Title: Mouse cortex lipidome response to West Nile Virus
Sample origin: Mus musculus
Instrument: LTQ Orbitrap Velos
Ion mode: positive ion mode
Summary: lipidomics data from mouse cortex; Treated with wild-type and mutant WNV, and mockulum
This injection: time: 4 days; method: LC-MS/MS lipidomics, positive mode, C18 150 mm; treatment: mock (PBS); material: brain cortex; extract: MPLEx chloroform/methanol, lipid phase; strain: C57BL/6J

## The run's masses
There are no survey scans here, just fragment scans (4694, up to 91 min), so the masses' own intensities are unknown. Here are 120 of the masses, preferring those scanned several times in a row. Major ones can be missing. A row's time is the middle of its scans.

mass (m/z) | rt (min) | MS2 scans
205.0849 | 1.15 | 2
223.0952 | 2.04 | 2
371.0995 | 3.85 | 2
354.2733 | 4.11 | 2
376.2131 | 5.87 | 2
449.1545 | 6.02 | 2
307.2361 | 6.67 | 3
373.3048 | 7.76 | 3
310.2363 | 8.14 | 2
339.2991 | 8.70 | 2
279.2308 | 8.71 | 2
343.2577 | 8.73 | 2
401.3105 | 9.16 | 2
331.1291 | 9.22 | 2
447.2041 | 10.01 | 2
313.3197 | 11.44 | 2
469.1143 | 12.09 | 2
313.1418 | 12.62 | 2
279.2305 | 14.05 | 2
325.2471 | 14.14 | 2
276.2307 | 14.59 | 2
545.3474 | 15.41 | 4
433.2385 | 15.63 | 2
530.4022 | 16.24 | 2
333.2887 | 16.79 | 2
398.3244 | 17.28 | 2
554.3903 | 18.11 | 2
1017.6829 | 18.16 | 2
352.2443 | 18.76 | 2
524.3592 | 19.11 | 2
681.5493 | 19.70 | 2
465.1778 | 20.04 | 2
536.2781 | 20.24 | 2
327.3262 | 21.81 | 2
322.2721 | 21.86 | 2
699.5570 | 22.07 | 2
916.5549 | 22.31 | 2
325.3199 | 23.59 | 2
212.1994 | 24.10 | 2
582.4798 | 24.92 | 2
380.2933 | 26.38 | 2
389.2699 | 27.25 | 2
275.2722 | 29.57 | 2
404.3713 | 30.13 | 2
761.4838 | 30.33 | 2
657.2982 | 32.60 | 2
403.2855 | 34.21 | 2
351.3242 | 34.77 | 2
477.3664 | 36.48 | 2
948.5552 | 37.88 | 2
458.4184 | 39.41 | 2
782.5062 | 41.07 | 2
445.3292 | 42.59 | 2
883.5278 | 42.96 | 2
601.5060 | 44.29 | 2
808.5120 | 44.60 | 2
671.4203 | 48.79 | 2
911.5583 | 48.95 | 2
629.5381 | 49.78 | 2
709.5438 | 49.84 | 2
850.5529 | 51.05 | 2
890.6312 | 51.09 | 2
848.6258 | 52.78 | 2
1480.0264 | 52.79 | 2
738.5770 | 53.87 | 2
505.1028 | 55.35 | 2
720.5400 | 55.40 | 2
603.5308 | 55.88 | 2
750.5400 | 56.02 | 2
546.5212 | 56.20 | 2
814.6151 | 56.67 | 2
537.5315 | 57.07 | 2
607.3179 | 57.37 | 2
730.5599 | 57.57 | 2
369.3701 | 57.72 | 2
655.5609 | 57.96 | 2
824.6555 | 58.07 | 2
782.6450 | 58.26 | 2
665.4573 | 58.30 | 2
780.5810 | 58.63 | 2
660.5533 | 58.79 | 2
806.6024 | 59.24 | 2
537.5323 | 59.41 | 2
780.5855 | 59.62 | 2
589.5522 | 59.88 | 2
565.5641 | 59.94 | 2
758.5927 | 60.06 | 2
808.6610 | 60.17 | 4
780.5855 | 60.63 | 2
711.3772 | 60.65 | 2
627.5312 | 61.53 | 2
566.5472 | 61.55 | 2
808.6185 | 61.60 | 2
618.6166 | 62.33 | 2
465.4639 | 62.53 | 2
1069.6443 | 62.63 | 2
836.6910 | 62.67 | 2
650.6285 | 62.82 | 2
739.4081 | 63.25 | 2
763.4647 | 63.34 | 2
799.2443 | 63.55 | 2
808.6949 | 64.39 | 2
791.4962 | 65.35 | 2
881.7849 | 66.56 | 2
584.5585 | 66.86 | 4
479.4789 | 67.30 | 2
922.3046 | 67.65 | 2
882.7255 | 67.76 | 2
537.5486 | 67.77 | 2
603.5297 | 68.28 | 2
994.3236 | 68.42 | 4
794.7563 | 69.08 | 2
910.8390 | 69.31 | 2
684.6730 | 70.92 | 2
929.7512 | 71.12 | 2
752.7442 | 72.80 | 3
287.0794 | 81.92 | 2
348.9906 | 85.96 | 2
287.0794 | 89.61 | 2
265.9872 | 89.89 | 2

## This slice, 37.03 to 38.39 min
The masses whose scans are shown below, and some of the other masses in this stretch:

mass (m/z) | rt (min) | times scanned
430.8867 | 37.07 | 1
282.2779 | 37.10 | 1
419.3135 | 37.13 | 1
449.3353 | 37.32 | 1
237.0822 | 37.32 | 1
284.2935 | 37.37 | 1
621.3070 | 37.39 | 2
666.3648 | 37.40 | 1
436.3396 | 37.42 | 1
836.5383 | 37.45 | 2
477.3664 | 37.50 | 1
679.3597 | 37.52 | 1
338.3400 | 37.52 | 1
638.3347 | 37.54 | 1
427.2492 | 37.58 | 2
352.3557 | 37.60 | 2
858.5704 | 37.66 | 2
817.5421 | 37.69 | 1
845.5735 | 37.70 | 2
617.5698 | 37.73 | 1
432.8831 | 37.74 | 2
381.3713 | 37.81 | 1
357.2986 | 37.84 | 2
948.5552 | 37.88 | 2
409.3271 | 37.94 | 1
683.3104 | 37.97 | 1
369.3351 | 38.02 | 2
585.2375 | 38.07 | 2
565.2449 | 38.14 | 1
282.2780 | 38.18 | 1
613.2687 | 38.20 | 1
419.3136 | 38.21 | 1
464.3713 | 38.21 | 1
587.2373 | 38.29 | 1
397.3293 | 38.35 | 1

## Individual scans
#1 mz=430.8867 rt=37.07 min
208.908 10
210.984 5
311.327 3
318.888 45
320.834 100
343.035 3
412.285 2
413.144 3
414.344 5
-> Reads as inorganic or metal-containing ion. Estimated probability 0.80.

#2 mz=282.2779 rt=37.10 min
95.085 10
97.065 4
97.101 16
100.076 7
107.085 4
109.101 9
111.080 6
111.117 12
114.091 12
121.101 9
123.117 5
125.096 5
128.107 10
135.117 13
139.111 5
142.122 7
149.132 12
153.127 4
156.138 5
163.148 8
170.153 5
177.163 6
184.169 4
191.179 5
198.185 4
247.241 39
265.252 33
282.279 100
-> Tentatively the lipid FA 18:1 amide (C18H35NO, [M+H]+). Estimated probability 0.53.
Annotated peaks:
95.085: C7H11+ (C11H25NO lost)
97.065: C6H9O+ (C12H27N lost)
97.101: C7H13+ (C11H23NO lost)
100.076: C5H10NO+ (C13H26 lost)
107.085: C8H11+
109.101: C8H13+ (C10H23NO lost)
111.080: C7H11O+ (C11H25N lost)
111.117: C8H15+ (C10H21NO lost)
114.091: C6H12NO+ (C12H24 lost)
121.101: C9H13+
123.117: C9H15+ (C9H21NO lost)
125.096: C8H13O+ (C10H23N lost)
128.107: C7H14NO+ (C11H22 lost)
135.117: C10H15+
139.111: C9H15O+ (C9H21N lost)
142.122: C8H16NO+ (C10H20 lost)
149.132: C11H17+
153.127: C10H17O+ (C8H19N lost)
156.138: C9H18NO+ (C9H18 lost)
170.153: C10H20NO+ (C8H16 lost)
184.169: C11H22NO+ (C7H14 lost)
198.185: C12H24NO+ (C6H12 lost)
247.241: C18H31+ (H2O + NH3 lost)
265.252: C18H33O+ (NH3 lost)
282.279: C18H36NO+ (precursor)

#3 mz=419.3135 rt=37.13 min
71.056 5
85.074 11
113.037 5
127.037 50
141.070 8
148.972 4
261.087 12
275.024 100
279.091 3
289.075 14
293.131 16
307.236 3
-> Best ion formula, uncertain: C26H43O4+. This ion alone may not settle the call. Some main peaks are unassigned, so the spectrum may be mixed.

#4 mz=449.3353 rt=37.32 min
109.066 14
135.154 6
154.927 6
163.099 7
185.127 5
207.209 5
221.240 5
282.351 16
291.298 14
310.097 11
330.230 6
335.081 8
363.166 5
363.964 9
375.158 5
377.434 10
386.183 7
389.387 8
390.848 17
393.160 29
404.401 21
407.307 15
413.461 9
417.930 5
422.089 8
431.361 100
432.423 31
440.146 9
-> Best ion formula, uncertain: C26H45N2O4+. This scan alone may not settle the call. Some main peaks are unassigned, so the spectrum may be mixed.

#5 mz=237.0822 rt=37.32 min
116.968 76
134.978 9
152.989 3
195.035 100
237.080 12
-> Reads as inorganic or metal-containing ion. Estimated probability 0.93.

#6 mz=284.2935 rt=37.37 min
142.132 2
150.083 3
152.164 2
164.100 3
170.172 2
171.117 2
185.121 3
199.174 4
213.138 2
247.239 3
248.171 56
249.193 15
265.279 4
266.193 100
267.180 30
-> Best ion formula, uncertain: C18H38NO+. Some main peaks are unassigned, so the spectrum may be mixed.

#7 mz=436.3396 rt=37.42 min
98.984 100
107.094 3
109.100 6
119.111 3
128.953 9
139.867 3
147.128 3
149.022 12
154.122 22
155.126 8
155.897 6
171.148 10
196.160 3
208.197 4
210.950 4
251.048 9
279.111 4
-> Best ion formula, uncertain: C26H46NO4+. This scan alone may not settle the call. Some main peaks are unassigned, so the spectrum may be mixed.

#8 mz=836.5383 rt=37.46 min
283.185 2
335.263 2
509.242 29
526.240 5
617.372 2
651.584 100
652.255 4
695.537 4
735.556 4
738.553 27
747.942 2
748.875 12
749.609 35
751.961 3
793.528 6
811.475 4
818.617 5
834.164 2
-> Ion C46H79NO10P+, likely [M+H]+ of C46H78NO10P; structure open. This scan alone may not settle the call. Estimated probability 0.92.
Annotated peaks:
695.537: C41H76O6P+ (C5H3NO4 lost)

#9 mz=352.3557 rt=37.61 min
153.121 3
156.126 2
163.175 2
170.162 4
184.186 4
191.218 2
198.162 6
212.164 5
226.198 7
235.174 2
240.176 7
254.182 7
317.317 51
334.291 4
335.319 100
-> Best ion formula, uncertain: C23H46NO+.

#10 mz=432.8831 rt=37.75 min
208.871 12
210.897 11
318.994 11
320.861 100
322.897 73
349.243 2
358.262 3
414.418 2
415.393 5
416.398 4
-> Reads as inorganic or metal-containing ion. Estimated probability 0.80.

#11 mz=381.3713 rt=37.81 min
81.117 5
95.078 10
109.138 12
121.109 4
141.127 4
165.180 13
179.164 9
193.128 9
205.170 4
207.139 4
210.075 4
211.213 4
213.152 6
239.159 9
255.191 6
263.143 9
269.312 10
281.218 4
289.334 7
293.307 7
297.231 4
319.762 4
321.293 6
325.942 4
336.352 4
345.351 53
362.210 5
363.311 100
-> Best ion formula, uncertain: C25H49O2+. This scan alone may not settle the call.

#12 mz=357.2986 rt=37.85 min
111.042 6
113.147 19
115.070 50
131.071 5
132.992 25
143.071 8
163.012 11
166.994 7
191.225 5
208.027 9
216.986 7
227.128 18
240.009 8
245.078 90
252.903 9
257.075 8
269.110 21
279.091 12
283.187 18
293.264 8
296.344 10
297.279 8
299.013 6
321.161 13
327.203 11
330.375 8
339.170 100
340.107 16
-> Best ion formula, uncertain: C21H41O4+. Some main peaks are unassigned, so the spectrum may be mixed.

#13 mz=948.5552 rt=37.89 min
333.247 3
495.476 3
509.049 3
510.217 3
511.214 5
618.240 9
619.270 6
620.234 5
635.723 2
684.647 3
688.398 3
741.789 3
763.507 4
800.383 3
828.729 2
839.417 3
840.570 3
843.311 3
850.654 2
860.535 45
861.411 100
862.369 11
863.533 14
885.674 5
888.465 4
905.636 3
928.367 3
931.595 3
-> Best ion formula, uncertain: C51H83NO13P+.

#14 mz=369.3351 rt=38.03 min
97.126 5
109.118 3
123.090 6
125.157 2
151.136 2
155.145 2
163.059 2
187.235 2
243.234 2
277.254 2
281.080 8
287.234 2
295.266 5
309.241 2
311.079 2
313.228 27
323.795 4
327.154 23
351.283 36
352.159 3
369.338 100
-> Composition C23H45O3+; not identified further. This scan alone may not settle the call.

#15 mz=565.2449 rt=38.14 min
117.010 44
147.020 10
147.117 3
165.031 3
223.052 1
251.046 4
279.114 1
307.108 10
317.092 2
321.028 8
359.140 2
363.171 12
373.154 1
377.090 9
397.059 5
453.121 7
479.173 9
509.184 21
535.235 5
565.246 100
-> Precursor loses CH2O to 535.235, C4H8 to 509.184. By mass alone: 147.117 C11H15+. Ranked ion formulas (unconfirmed): C29H43O7P2+, score 0.15.

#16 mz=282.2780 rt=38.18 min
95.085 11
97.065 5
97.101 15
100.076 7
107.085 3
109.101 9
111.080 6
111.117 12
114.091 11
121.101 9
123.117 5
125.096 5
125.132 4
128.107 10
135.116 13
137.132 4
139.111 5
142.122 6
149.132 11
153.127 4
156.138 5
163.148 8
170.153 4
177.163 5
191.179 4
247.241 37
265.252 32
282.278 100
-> Tentatively the lipid FA 18:1 amide (C18H35NO, [M+H]+). Estimated probability 0.53.
Annotated peaks:
95.085: C7H11+ (C11H25NO lost)
97.065: C6H9O+ (C12H27N lost)
97.101: C7H13+ (C11H23NO lost)
100.076: C5H10NO+ (C13H26 lost)
107.085: C8H11+
109.101: C8H13+ (C10H23NO lost)
111.080: C7H11O+ (C11H25N lost)
111.117: C8H15+ (C10H21NO lost)
114.091: C6H12NO+ (C12H24 lost)
121.101: C9H13+
123.117: C9H15+ (C9H21NO lost)
125.096: C8H13O+ (C10H23N lost)
125.132: C9H17+ (C9H19NO lost)
128.107: C7H14NO+ (C11H22 lost)
135.116: C10H15+
137.132: C10H17+ (C8H19NO lost)
139.111: C9H15O+ (C9H21N lost)
142.122: C8H16NO+ (C10H20 lost)
149.132: C11H17+
153.127: C10H17O+ (C8H19N lost)
156.138: C9H18NO+ (C9H18 lost)
170.153: C10H20NO+ (C8H16 lost)
247.241: C18H31+ (H2O + NH3 lost)
265.252: C18H33O+ (NH3 lost)
282.278: C18H36NO+ (precursor)

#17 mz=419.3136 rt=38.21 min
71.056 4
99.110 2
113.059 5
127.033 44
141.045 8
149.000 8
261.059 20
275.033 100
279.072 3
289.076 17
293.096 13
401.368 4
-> Composition C26H43O4+; not identified further. This scan alone may not settle the call. Some main peaks are unassigned, so the spectrum may be mixed.

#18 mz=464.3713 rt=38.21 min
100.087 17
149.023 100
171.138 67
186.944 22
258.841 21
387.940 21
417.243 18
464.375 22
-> Best ion formula, uncertain: C28H50NO4+. Estimated probability 0.86. Likely class: Benzene and substituted derivatives.
Structure candidates for C28H46O4 [M+NH4]+, most likely first:
Didecyl phthalate, CCCCCCCCCCOC(=O)c1ccccc1C(=O)OCCCCCCCCCC (0.21)
not listed (0.79)
Annotated peaks:
149.023: C8H5O3+
171.138: C10H19O2+
464.375: C28H50NO4+ (precursor)

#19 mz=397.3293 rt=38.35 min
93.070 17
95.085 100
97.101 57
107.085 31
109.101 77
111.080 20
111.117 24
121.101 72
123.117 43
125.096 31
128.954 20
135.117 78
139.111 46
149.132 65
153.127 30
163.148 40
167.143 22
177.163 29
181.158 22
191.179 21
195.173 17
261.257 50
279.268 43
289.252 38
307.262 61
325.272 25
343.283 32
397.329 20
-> Best ion formula, uncertain: C24H45O4+. Estimated probability 0.78.
Annotated peaks:
93.070: C7H9+
95.085: C7H11+
97.101: C7H13+
107.085: C8H11+
109.101: C8H13+
111.080: C7H11O+
111.117: C8H15+
121.101: C9H13+
123.117: C9H15+
125.096: C8H13O+
135.117: C10H15+
139.111: C9H15O+
149.132: C11H17+
153.127: C10H17O+
163.148: C12H19+
167.143: C11H19O+
177.163: C13H21+
181.158: C12H21O+
191.179: C14H23+
195.173: C13H23O+
261.257: C19H33+ (C5H12O4 lost)
279.268: C19H35O+ (C5H10O3 lost)
307.262: C20H35O2+ (C4H10O2 lost)
325.272: C20H37O3+ (C4H8O lost)
343.283: C20H39O4+ (C4H6 lost)
397.329: C24H45O4+ (precursor)

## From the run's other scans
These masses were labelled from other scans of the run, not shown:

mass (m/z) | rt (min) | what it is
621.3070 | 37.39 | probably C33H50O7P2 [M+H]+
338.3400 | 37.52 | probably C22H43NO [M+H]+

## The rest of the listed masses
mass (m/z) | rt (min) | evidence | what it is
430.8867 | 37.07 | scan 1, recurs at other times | probably an inorganic or metal-containing ion (perhaps background, or a peak's tail)
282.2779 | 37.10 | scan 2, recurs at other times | tentatively FA 18:1 amide, C18H35NO [M+H]+, usually a lab contaminant (perhaps background, or a peak's tail)
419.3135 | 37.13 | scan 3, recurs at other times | tentatively C26H43O4+ (the spectrum may be mixed) (perhaps background, or a peak's tail)
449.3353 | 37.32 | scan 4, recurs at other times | tentatively C26H45N2O4+ (the spectrum may be mixed) (perhaps background, or a peak's tail)
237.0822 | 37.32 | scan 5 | probably an inorganic or metal-containing ion
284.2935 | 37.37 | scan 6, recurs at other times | tentatively C18H38NO+ (the spectrum may be mixed) (perhaps background, or a peak's tail)
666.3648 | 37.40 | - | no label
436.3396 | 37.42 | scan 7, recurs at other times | tentatively C26H46NO4+ (the spectrum may be mixed) (perhaps background, or a peak's tail)
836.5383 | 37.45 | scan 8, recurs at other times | probably C46H78NO10P [M+H]+ (perhaps background, or a peak's tail)
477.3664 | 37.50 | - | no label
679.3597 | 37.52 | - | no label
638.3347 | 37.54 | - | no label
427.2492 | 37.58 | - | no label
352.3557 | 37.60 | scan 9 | tentatively C23H46NO+
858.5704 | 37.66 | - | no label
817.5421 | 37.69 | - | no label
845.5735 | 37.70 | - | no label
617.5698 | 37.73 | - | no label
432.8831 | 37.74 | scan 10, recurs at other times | probably an inorganic or metal-containing ion (perhaps background, or a peak's tail)
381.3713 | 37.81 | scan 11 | tentatively C25H49O2+
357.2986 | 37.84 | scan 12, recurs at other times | tentatively C21H41O4+ (the spectrum may be mixed) (perhaps background, or a peak's tail)
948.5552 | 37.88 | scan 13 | tentatively C51H83NO13P+
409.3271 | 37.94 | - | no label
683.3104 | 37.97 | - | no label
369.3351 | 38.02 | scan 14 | probably C23H45O3+
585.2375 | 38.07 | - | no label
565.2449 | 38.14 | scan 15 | no label
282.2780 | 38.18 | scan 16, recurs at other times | tentatively FA 18:1 amide, C18H35NO [M+H]+, usually a lab contaminant (perhaps background, or a peak's tail)
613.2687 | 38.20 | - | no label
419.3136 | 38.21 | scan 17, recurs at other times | probably C26H43O4+ (the spectrum may be mixed) (perhaps background, or a peak's tail)
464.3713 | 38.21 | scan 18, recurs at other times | tentatively C28H50NO4+ (perhaps background, or a peak's tail)
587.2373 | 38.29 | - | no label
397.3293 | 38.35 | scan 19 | tentatively C24H45O4+